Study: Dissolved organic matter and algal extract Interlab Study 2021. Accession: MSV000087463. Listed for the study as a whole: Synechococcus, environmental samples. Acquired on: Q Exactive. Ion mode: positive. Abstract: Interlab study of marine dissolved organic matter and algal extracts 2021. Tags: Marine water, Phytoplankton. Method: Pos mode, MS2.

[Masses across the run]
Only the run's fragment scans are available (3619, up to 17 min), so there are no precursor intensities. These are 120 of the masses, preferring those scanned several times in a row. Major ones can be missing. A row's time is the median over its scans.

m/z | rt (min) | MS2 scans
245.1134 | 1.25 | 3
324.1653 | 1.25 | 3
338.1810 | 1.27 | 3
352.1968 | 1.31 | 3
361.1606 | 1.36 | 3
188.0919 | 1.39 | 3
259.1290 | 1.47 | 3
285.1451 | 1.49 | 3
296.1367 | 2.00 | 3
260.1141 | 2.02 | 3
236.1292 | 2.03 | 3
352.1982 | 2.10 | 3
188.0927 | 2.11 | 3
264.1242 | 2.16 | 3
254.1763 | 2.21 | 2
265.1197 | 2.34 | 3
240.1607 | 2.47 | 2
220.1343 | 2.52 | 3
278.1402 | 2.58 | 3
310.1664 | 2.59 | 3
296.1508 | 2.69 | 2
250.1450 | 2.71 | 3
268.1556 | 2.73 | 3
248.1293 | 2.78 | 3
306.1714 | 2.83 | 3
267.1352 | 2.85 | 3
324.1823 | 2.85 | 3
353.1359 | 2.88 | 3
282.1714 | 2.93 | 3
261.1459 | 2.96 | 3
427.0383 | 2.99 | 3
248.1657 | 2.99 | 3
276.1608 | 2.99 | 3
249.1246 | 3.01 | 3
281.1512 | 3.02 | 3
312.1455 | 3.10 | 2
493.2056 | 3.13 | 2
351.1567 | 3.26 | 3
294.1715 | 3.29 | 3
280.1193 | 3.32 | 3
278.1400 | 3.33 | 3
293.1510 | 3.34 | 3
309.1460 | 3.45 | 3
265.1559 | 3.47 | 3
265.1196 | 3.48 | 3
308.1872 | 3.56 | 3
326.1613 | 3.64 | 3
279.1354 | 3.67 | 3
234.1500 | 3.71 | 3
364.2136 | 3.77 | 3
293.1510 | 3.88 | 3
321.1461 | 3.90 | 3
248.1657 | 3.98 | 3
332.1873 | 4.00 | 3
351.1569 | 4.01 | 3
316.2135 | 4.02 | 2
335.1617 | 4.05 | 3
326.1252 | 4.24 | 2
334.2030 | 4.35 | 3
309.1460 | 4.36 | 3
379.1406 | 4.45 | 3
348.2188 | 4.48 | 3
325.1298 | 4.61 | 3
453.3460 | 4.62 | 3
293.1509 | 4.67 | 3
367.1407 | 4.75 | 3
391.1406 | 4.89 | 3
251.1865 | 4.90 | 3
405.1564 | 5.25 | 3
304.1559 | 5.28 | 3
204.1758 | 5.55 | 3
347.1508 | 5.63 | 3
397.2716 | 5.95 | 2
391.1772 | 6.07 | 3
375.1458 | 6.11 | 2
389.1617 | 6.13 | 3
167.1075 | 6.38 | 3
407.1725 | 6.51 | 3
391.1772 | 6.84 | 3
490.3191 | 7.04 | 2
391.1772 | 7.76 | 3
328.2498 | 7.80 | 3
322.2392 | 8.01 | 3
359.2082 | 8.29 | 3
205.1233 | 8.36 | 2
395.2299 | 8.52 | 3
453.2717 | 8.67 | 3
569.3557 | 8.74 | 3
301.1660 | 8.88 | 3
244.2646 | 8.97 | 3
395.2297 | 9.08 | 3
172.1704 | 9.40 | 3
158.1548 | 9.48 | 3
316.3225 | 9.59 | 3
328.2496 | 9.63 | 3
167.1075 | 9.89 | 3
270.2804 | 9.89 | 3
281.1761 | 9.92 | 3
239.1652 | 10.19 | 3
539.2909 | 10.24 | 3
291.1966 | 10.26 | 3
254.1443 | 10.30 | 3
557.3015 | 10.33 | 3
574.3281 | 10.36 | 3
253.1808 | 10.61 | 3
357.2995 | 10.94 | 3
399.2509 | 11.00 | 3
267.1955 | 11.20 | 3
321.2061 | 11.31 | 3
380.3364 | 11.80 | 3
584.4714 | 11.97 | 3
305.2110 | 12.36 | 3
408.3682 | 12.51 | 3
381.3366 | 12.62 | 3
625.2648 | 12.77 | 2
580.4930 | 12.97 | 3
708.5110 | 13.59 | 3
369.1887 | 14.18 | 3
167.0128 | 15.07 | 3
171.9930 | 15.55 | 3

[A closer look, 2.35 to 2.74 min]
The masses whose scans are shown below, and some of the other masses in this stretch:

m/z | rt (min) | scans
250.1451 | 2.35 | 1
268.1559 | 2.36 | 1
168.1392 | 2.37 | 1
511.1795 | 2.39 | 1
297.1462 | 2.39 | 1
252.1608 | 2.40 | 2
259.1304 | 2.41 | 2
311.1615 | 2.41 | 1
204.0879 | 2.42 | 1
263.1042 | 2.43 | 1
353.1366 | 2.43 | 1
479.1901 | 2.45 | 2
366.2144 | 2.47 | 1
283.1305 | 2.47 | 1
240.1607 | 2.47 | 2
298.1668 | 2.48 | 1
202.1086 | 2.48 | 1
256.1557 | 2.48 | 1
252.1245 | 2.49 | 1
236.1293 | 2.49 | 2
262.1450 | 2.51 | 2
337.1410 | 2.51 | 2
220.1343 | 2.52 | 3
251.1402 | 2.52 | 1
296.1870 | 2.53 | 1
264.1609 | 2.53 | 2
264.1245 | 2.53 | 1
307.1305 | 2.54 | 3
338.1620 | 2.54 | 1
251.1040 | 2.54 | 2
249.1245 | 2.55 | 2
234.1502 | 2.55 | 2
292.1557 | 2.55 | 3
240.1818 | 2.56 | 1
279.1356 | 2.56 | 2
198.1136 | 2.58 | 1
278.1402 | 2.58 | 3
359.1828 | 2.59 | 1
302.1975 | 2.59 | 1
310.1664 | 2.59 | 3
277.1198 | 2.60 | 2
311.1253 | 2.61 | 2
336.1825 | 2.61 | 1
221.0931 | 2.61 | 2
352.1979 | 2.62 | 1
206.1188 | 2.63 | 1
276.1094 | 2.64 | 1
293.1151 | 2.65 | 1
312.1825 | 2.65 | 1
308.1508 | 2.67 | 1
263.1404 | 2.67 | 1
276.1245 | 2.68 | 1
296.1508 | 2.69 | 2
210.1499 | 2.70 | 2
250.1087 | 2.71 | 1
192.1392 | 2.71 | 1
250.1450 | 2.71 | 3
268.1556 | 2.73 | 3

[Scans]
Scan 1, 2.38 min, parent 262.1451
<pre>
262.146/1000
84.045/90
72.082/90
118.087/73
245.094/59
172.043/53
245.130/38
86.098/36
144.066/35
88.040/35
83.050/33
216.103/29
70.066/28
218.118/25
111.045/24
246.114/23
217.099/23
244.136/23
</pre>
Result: Composition C15H20NO3+; not identified further. (p = 0.99).
Fragment ions:
- 262.146 precursor
- 246.114 C14H16NO3+ loss of CH4
- 244.136 C15H18NO2+ loss of H2O
- 216.103 C13H14NO2+ loss of C2H6O
- 144.066 C6H10NO3+
- 118.087 C5H12NO2+
- 111.045 C6H7O2+
- 88.040 C3H6NO2+
- 86.098 C5H12N+
- 84.045 C4H6NO+
- 83.050 C5H7O+
- 72.082 C4H10N+
- 70.066 C4H8N+

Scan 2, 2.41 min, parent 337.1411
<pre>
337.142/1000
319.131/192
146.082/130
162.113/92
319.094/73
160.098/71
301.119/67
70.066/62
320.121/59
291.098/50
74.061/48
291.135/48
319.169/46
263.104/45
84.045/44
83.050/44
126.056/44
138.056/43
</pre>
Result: Composition C16H21N2O6+; not identified further. (p = 0.98).
Fragment ions:
- 337.142 precursor
- 319.131 C16H19N2O5+ loss of H2O
- 301.119 C16H17N2O4+ loss of 2 H2O
- 291.135 C15H19N2O4+ loss of CH2O2
- 263.104 C13H15N2O4+ loss of C3H6O2
- 162.113 C7H16NO3+
- 160.098 C7H14NO3+
- 146.082 C6H12NO3+
- 138.056 C7H8NO2+
- 126.056 C6H8NO2+
- 84.045 C4H6NO+
- 83.050 C5H7O+
- 74.061 C3H8NO+
- 70.066 C4H8N+

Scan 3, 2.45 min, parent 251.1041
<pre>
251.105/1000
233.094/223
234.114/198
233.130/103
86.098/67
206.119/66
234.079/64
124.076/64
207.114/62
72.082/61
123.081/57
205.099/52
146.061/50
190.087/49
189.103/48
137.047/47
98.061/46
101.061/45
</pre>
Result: Composition C12H15N2O4+; not identified further. (p = 1.00).
Fragment ions:
- 251.105 precursor
- 233.094 C12H13N2O3+ loss of H2O
- 207.114 C11H15N2O2+ loss of CO2
- 205.099 C11H13N2O2+ loss of CH2O2
- 190.087 C11H12NO2+ loss of CH3NO2
- 189.103 C11H13N2O+ loss of CH2O3
- 146.061 C9H8NO+
- 124.076 C7H10NO+
- 101.061 C5H9O2+
- 98.061 C5H8NO+
- 72.082 C4H10N+

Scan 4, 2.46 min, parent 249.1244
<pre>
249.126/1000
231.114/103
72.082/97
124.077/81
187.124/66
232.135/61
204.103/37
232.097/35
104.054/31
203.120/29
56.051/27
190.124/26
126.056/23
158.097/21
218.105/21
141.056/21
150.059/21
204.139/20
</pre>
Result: Tentative composition C13H17N2O3+. (p = 0.72).
Fragment ions:
- 249.126 precursor
- 232.097 C13H14NO3+ loss of NH3
- 231.114 C13H15N2O2+ loss of H2O
- 204.103 C12H14NO2+ loss of CH3NO
- 203.120 C12H15N2O+ loss of CH2O2
- 190.124 C12H16NO+ loss of CHNO2
- 187.124 C12H15N2+ loss of CH2O3
- 158.097 C11H12N+ loss of C2H5NO3
- 141.056 C7H9O3+
- 126.056 C6H8NO2+
- 124.077 C7H10NO+
- 72.082 C4H10N+
- 56.051 C3H6N+

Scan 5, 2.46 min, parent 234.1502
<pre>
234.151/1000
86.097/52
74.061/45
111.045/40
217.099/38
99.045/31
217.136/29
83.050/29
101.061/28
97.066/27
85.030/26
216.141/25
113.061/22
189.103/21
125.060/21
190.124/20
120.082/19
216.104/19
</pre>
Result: Composition C14H20NO2+; not identified further. (p = 0.99).
Fragment ions:
- 234.151 precursor
- 190.124 C12H16NO+ loss of C2H4O
- 125.060 C7H9O2+
- 120.082 C8H10N+
- 113.061 C6H9O2+
- 111.045 C6H7O2+
- 101.061 C5H9O2+
- 99.045 C5H7O2+
- 97.066 C6H9O+
- 86.097 C5H12N+
- 85.030 C4H5O2+
- 83.050 C5H7O+
- 74.061 C3H8NO+

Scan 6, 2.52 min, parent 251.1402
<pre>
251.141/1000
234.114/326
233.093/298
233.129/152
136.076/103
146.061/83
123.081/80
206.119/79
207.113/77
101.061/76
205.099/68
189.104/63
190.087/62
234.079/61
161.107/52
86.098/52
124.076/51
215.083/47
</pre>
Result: Likely formula C13H18N2O3 ([M+H]+, ion C13H19N2O3+). (p = 0.81).
Fragment ions:
- 251.141 precursor
- 234.114 C13H16NO3+ loss of NH3
- 233.129 C13H17N2O2+ loss of H2O
- 207.113 C11H15N2O2+ loss of C2H4O
- 206.119 C12H16NO2+ loss of CH3NO
- 205.099 C11H13N2O2+ loss of C2H6O
- 190.087 C11H12NO2+ loss of C2H7NO
- 189.104 C11H13N2O+ loss of C2H6O2
- 146.061 C9H8NO+
- 136.076 C8H10NO+
- 124.076 C7H10NO+
- 101.061 C5H9O2+
- 86.098 C5H12N+

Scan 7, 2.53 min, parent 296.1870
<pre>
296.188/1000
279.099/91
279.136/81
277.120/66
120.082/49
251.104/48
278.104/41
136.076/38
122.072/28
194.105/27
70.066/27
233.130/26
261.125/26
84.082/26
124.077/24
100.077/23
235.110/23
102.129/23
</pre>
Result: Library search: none. Formula: undetermined. Fragments with one fitting formula: 124.077 C7H10NO+, 122.072 C6H8N3+, 120.082 C8H10N+, 102.129 C6H16N+, 100.077 C5H10NO+, 84.082 C5H10N+, 70.066 C4H8N+.

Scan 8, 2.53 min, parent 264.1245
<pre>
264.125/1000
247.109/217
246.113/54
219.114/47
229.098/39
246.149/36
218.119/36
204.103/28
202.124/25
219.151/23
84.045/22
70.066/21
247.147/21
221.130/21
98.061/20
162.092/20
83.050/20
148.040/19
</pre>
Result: Likely formula C14H17NO4 ([M+H]+, ion C14H18NO4+).

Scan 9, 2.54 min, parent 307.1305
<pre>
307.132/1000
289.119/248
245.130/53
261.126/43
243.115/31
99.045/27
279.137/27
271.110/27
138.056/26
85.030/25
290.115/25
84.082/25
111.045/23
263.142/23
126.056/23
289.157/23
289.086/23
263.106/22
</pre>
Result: Likely formula C15H18N2O5 ([M+H]+, ion C15H19N2O5+). (p = 0.77).
Fragment ions:
- 307.132 precursor
- 289.119 C15H17N2O4+ loss of H2O
- 279.137 C14H19N2O4+ loss of CO
- 271.110 C15H15N2O3+ loss of 2 H2O
- 261.126 C14H17N2O3+ loss of CH2O2
- 245.130 C14H17N2O2+ loss of CH2O3
- 243.115 C14H15N2O2+ loss of CH2O2 + H2O
- 138.056 C7H8NO2+
- 126.056 C6H8NO2+
- 111.045 C6H7O2+
- 99.045 C5H7O2+
- 85.030 C4H5O2+
- 84.082 C5H10N+

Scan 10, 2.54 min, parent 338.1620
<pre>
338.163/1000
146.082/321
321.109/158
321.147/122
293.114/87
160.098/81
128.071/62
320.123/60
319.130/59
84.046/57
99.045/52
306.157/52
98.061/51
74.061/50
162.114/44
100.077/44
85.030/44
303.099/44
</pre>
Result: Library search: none. Formula: undetermined. Fragments with one fitting formula: 162.114 C7H16NO3+, 146.082 C6H12NO3+, 100.077 C5H10NO+, 99.045 C5H7O2+, 98.061 C5H8NO+, 85.030 C4H5O2+, 84.046 C4H6NO+, 74.061 C3H8NO+.

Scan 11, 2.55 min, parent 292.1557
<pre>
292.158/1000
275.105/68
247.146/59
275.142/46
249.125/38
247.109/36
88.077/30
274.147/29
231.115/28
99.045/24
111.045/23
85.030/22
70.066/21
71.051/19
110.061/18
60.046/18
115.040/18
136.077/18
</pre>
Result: Tentative composition C16H22NO4+. A better scan would help confirm this.

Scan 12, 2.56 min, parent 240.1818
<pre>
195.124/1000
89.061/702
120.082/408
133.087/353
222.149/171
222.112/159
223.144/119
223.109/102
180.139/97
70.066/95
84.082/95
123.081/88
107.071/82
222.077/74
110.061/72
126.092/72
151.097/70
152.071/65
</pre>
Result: Composition C10H26NO5+; not identified further. (p = 0.93). Likely class: Organooxygen compounds. A better scan would help confirm this.
Fragment ions:
- 195.124 C8H19O5+ loss of C2H7N
- 151.097 C6H15O4+ loss of C4H11NO
- 107.071 C4H11O3+
- 89.061 C4H9O2+

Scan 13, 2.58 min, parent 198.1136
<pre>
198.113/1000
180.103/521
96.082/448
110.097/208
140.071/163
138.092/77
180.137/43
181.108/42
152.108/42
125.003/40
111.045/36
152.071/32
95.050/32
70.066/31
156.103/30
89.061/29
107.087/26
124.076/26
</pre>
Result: Likely formula C10H15NO3 ([M+H]+, ion C10H16NO3+). (p = 0.73).
Fragment ions:
- 198.113 precursor
- 180.103 C10H14NO2+ loss of H2O
- 156.103 C8H14NO2+ loss of C2H2O
- 152.108 C9H14NO+ loss of CH2O2
- 152.071 C8H10NO2+ loss of C2H6O
- 140.071 C7H10NO2+ loss of C3H6O
- 138.092 C8H12NO+ loss of C2H4O2
- 124.076 C7H10NO+ loss of C3H6O2
- 111.045 C6H7O2+ loss of C4H9NO
- 110.097 C7H12N+ loss of C3H4O3
- 107.087 C8H11+ loss of C2H5NO3
- 96.082 C6H10N+
- 95.050 C6H7O+
- 89.061 C4H9O2+
- 70.066 C4H8N+

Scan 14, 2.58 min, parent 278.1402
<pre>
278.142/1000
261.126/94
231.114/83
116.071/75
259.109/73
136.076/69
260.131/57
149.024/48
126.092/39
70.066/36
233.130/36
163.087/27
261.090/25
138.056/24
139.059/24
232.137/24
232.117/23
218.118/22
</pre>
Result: Likely formula C15H19NO4 ([M+H]+, ion C15H20NO4+).

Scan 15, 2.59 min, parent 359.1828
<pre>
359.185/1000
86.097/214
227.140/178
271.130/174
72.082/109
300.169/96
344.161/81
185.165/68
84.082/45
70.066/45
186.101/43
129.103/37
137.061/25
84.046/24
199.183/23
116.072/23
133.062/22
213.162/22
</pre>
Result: Likely formula C16H26N2O7 ([M+H]+, ion C16H27N2O7+). (p = 0.84).
Fragment ions:
- 359.185 precursor
- 344.161 C15H24N2O7+•
- 300.169 C14H24N2O5+•
- 271.130 C12H19N2O5+ loss of C4H8O2
- 227.140 C11H19N2O3+
- 199.183 C11H23N2O+
- 185.165 C10H21N2O+
- 137.061 C8H9O2+
- 133.062 C4H9N2O3+
- 129.103 C6H13N2O+
- 116.072 C5H10NO2+
- 86.097 C5H12N+
- 84.082 C5H10N+
- 84.046 C4H6NO+
- 72.082 C4H10N+
- 70.066 C4H8N+

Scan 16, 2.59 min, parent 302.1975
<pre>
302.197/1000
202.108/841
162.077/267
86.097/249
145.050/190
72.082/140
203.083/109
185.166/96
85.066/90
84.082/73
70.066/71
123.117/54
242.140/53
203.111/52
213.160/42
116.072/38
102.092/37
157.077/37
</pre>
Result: Tentative composition C15H28NO5+. (p = 0.61).
Possible structures for C15H27NO5 [M+H]+ (probability):
- CC1(C)CC(O)CC(C)(C)N1CCOC(=O)CCC(=O)O, p=20%
- CC1(C)CC(O)CC(C)(C)N1C(CCCC(=O)O)C(=O)O (in silico), p=9%
- CC1(C)CC(O)CC(C)(C)N1CCOC(=O)CCOC=O, p=4%
- other, p=67%
Fragment ions:
- 302.197 precursor
- 242.140 C12H20NO4+ loss of C3H8O
- 202.108 C9H16NO4+
- 162.077 C6H12NO4+
- 145.050 C6H9O4+
- 123.117 C9H15+
- 116.072 C5H10NO2+
- 102.092 C5H12NO+
- 86.097 C5H12N+
- 85.066 C5H9O+
- 84.082 C5H10N+
- 72.082 C4H10N+
- 70.066 C4H8N+

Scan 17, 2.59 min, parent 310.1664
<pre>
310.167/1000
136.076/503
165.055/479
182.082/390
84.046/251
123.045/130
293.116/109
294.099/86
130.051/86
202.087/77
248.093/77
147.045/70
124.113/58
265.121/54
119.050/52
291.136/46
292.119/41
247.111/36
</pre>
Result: Tentative composition C16H24NO5+. (p = 0.88).
Fragment ions:
- 310.167 precursor
- 248.093 C13H14NO4+
- 182.082 C9H12NO3+
- 165.055 C9H9O3+
- 147.045 C9H7O2+
- 136.076 C8H10NO+
- 130.051 C5H8NO3+
- 124.113 C8H14N+
- 123.045 C7H7O2+
- 119.050 C8H7O+
- 84.046 C4H6NO+

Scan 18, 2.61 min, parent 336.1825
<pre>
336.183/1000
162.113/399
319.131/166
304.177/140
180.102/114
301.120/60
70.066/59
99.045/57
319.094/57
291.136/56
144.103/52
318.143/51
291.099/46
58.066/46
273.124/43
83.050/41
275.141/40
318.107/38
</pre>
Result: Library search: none. Formula: undetermined. Fragments with one fitting formula: 144.103 C7H14NO2+, 99.045 C5H7O2+, 83.050 C5H7O+, 70.066 C4H8N+.

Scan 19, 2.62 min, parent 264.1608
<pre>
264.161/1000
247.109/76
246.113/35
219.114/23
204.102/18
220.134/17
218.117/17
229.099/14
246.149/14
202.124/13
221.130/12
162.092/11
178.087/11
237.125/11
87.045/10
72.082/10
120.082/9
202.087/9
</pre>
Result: Tentative composition C15H22NO3+. A better scan would help confirm this.

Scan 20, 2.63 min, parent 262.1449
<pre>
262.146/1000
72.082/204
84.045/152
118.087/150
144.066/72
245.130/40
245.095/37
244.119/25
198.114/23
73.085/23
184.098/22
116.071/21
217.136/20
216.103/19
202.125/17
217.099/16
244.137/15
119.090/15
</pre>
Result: Composition C15H20NO3+; not identified further. (p = 0.99).
Fragment ions:
- 262.146 precursor
- 216.103 C13H14NO2+ loss of C2H6O
- 202.125 C13H16NO+ loss of C2H4O2
- 198.114 C10H16NO3+ loss of C5H4
- 184.098 C9H14NO3+ loss of C6H6
- 144.066 C6H10NO3+
- 118.087 C5H12NO2+
- 116.071 C5H10NO2+
- 84.045 C4H6NO+
- 72.082 C4H10N+

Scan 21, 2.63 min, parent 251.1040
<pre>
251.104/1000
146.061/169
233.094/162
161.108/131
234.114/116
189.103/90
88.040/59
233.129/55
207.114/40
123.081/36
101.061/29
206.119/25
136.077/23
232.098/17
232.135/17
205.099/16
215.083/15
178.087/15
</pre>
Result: Composition C12H15N2O4+; not identified further. (p = 0.94).
Fragment ions:
- 251.104 precursor
- 233.094 C12H13N2O3+ loss of H2O
- 215.083 C12H11N2O2+ loss of 2 H2O
- 207.114 C11H15N2O2+ loss of CO2
- 205.099 C11H13N2O2+ loss of CH2O2
- 189.103 C11H13N2O+ loss of CH2O3
- 178.087 C10H12NO2+ loss of C2H3NO2
- 161.108 C10H13N2+ loss of C2H2O4
- 146.061 C9H8NO+
- 136.077 C8H10NO+
- 101.061 C5H9O2+
- 88.040 C3H6NO2+

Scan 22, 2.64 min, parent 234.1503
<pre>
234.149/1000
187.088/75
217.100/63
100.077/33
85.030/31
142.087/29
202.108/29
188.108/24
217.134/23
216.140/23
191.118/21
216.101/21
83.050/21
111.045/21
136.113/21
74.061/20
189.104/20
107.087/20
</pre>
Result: Composition C14H20NO2+; not identified further. A better scan would help confirm this. (p = 0.95).
Fragment ions:
- 234.149 precursor
- 216.140 C14H18NO+ loss of H2O
- 188.108 C12H14NO+ loss of C2H6O
- 142.087 C7H12NO2+ loss of C7H8
- 136.113 C9H14N+ loss of C5H6O2
- 111.045 C6H7O2+
- 107.087 C8H11+
- 100.077 C5H10NO+
- 85.030 C4H5O2+
- 83.050 C5H7O+
- 74.061 C3H8NO+

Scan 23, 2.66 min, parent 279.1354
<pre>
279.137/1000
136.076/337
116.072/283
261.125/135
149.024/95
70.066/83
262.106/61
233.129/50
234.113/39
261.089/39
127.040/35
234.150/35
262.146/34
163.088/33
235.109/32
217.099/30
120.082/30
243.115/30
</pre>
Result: Composition C14H19N2O4+; not identified further. (p = 1.00). Likely class: Carboxylic acids and derivatives.
Fragment ions:
- 279.137 precursor
- 261.125 C14H17N2O3+ loss of H2O
- 243.115 C14H15N2O2+ loss of 2 H2O
- 235.109 C12H15N2O3+ loss of C2H4O
- 234.113 C13H16NO3+ loss of CH3NO
- 233.129 C13H17N2O2+ loss of CH2O2
- 217.099 C12H13N2O2+ loss of C2H6O2
- 163.088 C9H11N2O+
- 149.024 C8H5O3+
- 136.076 C8H10NO+
- 127.040 C6H7O3+
- 120.082 C8H10N+
- 116.072 C5H10NO2+
- 70.066 C4H8N+

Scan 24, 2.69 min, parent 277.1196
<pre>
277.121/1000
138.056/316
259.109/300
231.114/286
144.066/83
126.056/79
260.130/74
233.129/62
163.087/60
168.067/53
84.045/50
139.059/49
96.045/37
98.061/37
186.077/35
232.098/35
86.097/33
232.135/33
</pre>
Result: Composition C14H17N2O4+; not identified further. (p = 1.00).
Fragment ions:
- 277.121 precursor
- 259.109 C14H15N2O3+ loss of H2O
- 233.129 C13H17N2O2+ loss of CO2
- 232.098 C13H14NO3+ loss of CH3NO
- 231.114 C13H15N2O2+ loss of CH2O2
- 186.077 C8H12NO4+ loss of C6H5N
- 168.067 C8H10NO3+
- 163.087 C9H11N2O+
- 144.066 C6H10NO3+
- 138.056 C7H8NO2+
- 126.056 C6H8NO2+
- 98.061 C5H8NO+
- 96.045 C5H6NO+
- 86.097 C5H12N+
- 84.045 C4H6NO+

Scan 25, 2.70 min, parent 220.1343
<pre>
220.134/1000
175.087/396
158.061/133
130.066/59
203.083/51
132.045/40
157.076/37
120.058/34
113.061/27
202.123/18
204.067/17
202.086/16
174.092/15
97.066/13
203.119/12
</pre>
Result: Likely formula C13H17NO2 ([M+H]+, ion C13H18NO2+).

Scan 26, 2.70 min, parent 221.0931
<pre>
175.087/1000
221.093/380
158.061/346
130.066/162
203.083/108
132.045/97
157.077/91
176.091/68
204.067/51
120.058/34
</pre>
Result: [M+H]+ of C11H12N2O3; best candidate, uncertain: Oxindolylalanine, NC(CC1C(=O)Nc2ccccc21)C(=O)O. (p = 0.63).
Possible structures for C11H12N2O3 [M+H]+ (probability):
- Oxindolylalanine, NC(CC1C(=O)Nc2ccccc21)C(=O)O, p=63%
- O=C(O)C1CC2c3ccccc3NOC2N1, p=4%
- 2-(3-amino-2-oxo-3,4-dihydro-1H-quinolin-4-yl)acetic acid, NC1C(=O)Nc2ccccc2C1CC(=O)O, p=4%
- O=C(O)C1CC2(O)c3ccccc3NC2N1, p=3%
- other, p=26%
Fragment ions:
- 221.093 precursor
- 204.067 C11H10NO3+ loss of NH3
- 203.083 C11H11N2O2+ loss of H2O
- 175.087 C10H11N2O+ loss of CH2O2
- 158.061 C10H8NO+ loss of CH5NO2
- 157.077 C10H9N2+ loss of CH2O2 + H2O
- 132.045 C8H6NO+ loss of C3H7NO2
- 130.066 C9H8N+ loss of C2H5NO3

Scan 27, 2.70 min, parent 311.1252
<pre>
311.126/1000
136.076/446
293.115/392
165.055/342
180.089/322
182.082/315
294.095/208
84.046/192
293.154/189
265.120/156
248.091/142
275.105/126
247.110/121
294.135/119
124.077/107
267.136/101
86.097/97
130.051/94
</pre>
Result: Likely formula C14H18N2O6 ([M+H]+, ion C14H19N2O6+). (p = 0.93). Likely class: Carboxylic acids and derivatives.
Possible structures for C14H18N2O6 [M+H]+ (probability):
- NC(=O)CCC(NC(Cc1ccc(O)cc1)C(=O)O)C(=O)O, p=21%
- Glutamyltyrosine, NC(CCC(=O)NC(Cc1ccc(O)cc1)C(=O)O)C(=O)O, p=15%
- other, p=64%
Fragment ions:
- 311.126 precursor
- 293.115 C14H17N2O5+ loss of H2O
- 275.105 C14H15N2O4+ loss of 2 H2O
- 267.136 C13H19N2O4+ loss of CO2
- 265.120 C13H17N2O4+ loss of CH2O2
- 247.110 C13H15N2O3+ loss of CH2O2 + H2O
- 182.082 C9H12NO3+
- 180.089 C6H14NO5+
- 165.055 C9H9O3+
- 136.076 C8H10NO+
- 130.051 C5H8NO3+
- 124.077 C7H10NO+
- 86.097 C5H12N+
- 84.046 C4H6NO+

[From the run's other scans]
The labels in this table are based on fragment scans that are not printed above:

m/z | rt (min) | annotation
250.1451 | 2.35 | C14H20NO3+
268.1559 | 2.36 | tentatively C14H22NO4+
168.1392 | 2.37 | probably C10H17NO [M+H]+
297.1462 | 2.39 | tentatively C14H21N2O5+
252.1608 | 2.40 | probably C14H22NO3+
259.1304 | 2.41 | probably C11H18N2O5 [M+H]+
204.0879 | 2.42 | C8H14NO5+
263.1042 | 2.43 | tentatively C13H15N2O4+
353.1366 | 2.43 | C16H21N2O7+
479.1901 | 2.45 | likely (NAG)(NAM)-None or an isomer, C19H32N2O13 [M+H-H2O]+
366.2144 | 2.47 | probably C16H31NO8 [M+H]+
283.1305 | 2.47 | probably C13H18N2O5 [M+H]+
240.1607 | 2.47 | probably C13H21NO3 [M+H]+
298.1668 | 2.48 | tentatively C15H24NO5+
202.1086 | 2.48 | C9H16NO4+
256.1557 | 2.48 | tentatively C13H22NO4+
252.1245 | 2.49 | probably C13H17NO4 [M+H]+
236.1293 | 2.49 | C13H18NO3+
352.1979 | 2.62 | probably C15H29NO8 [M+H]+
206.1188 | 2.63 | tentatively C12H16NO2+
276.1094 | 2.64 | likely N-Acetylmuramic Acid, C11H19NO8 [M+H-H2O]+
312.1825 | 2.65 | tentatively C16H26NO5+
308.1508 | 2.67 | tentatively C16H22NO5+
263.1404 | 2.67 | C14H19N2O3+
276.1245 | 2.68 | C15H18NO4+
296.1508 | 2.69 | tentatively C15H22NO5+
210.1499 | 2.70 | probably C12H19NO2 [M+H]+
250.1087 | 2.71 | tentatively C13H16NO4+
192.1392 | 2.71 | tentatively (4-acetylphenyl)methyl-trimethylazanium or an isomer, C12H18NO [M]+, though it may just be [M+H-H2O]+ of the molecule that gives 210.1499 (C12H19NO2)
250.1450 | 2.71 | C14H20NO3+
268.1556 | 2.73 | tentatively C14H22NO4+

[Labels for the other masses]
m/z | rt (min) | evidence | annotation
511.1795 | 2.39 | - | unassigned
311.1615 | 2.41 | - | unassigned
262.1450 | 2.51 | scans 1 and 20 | C15H20NO3+
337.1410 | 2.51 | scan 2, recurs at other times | C16H21N2O6+ (perhaps background, or a peak's tail)
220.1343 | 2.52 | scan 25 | probably C13H17NO2 [M+H]+
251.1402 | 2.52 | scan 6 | probably C13H18N2O3 [M+H]+
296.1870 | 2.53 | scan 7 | unassigned
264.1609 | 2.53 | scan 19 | tentatively C15H22NO3+
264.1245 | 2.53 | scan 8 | probably C14H17NO4 [M+H]+
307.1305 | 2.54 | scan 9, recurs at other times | probably C15H18N2O5 [M+H]+ (perhaps background, or a peak's tail)
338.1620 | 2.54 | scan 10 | unassigned
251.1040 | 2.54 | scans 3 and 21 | C12H15N2O4+
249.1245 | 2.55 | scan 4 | tentatively C13H17N2O3+
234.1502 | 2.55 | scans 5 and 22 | C14H20NO2+
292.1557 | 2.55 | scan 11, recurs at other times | tentatively C16H22NO4+ (perhaps background, or a peak's tail)
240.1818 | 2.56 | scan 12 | probably C10H26NO5+
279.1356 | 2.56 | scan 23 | C14H19N2O4+
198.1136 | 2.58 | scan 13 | probably C10H15NO3 [M+H]+
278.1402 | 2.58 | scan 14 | probably C15H19NO4 [M+H]+
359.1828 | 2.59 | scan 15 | probably C16H26N2O7 [M+H]+
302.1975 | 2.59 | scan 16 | tentatively C15H28NO5+
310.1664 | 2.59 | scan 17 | tentatively C16H24NO5+
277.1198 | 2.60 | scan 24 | C14H17N2O4+
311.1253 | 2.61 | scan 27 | probably C14H18N2O6 [M+H]+
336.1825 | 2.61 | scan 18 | unassigned
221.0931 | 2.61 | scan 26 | tentatively Oxindolylalanine, C11H12N2O3 [M+H]+
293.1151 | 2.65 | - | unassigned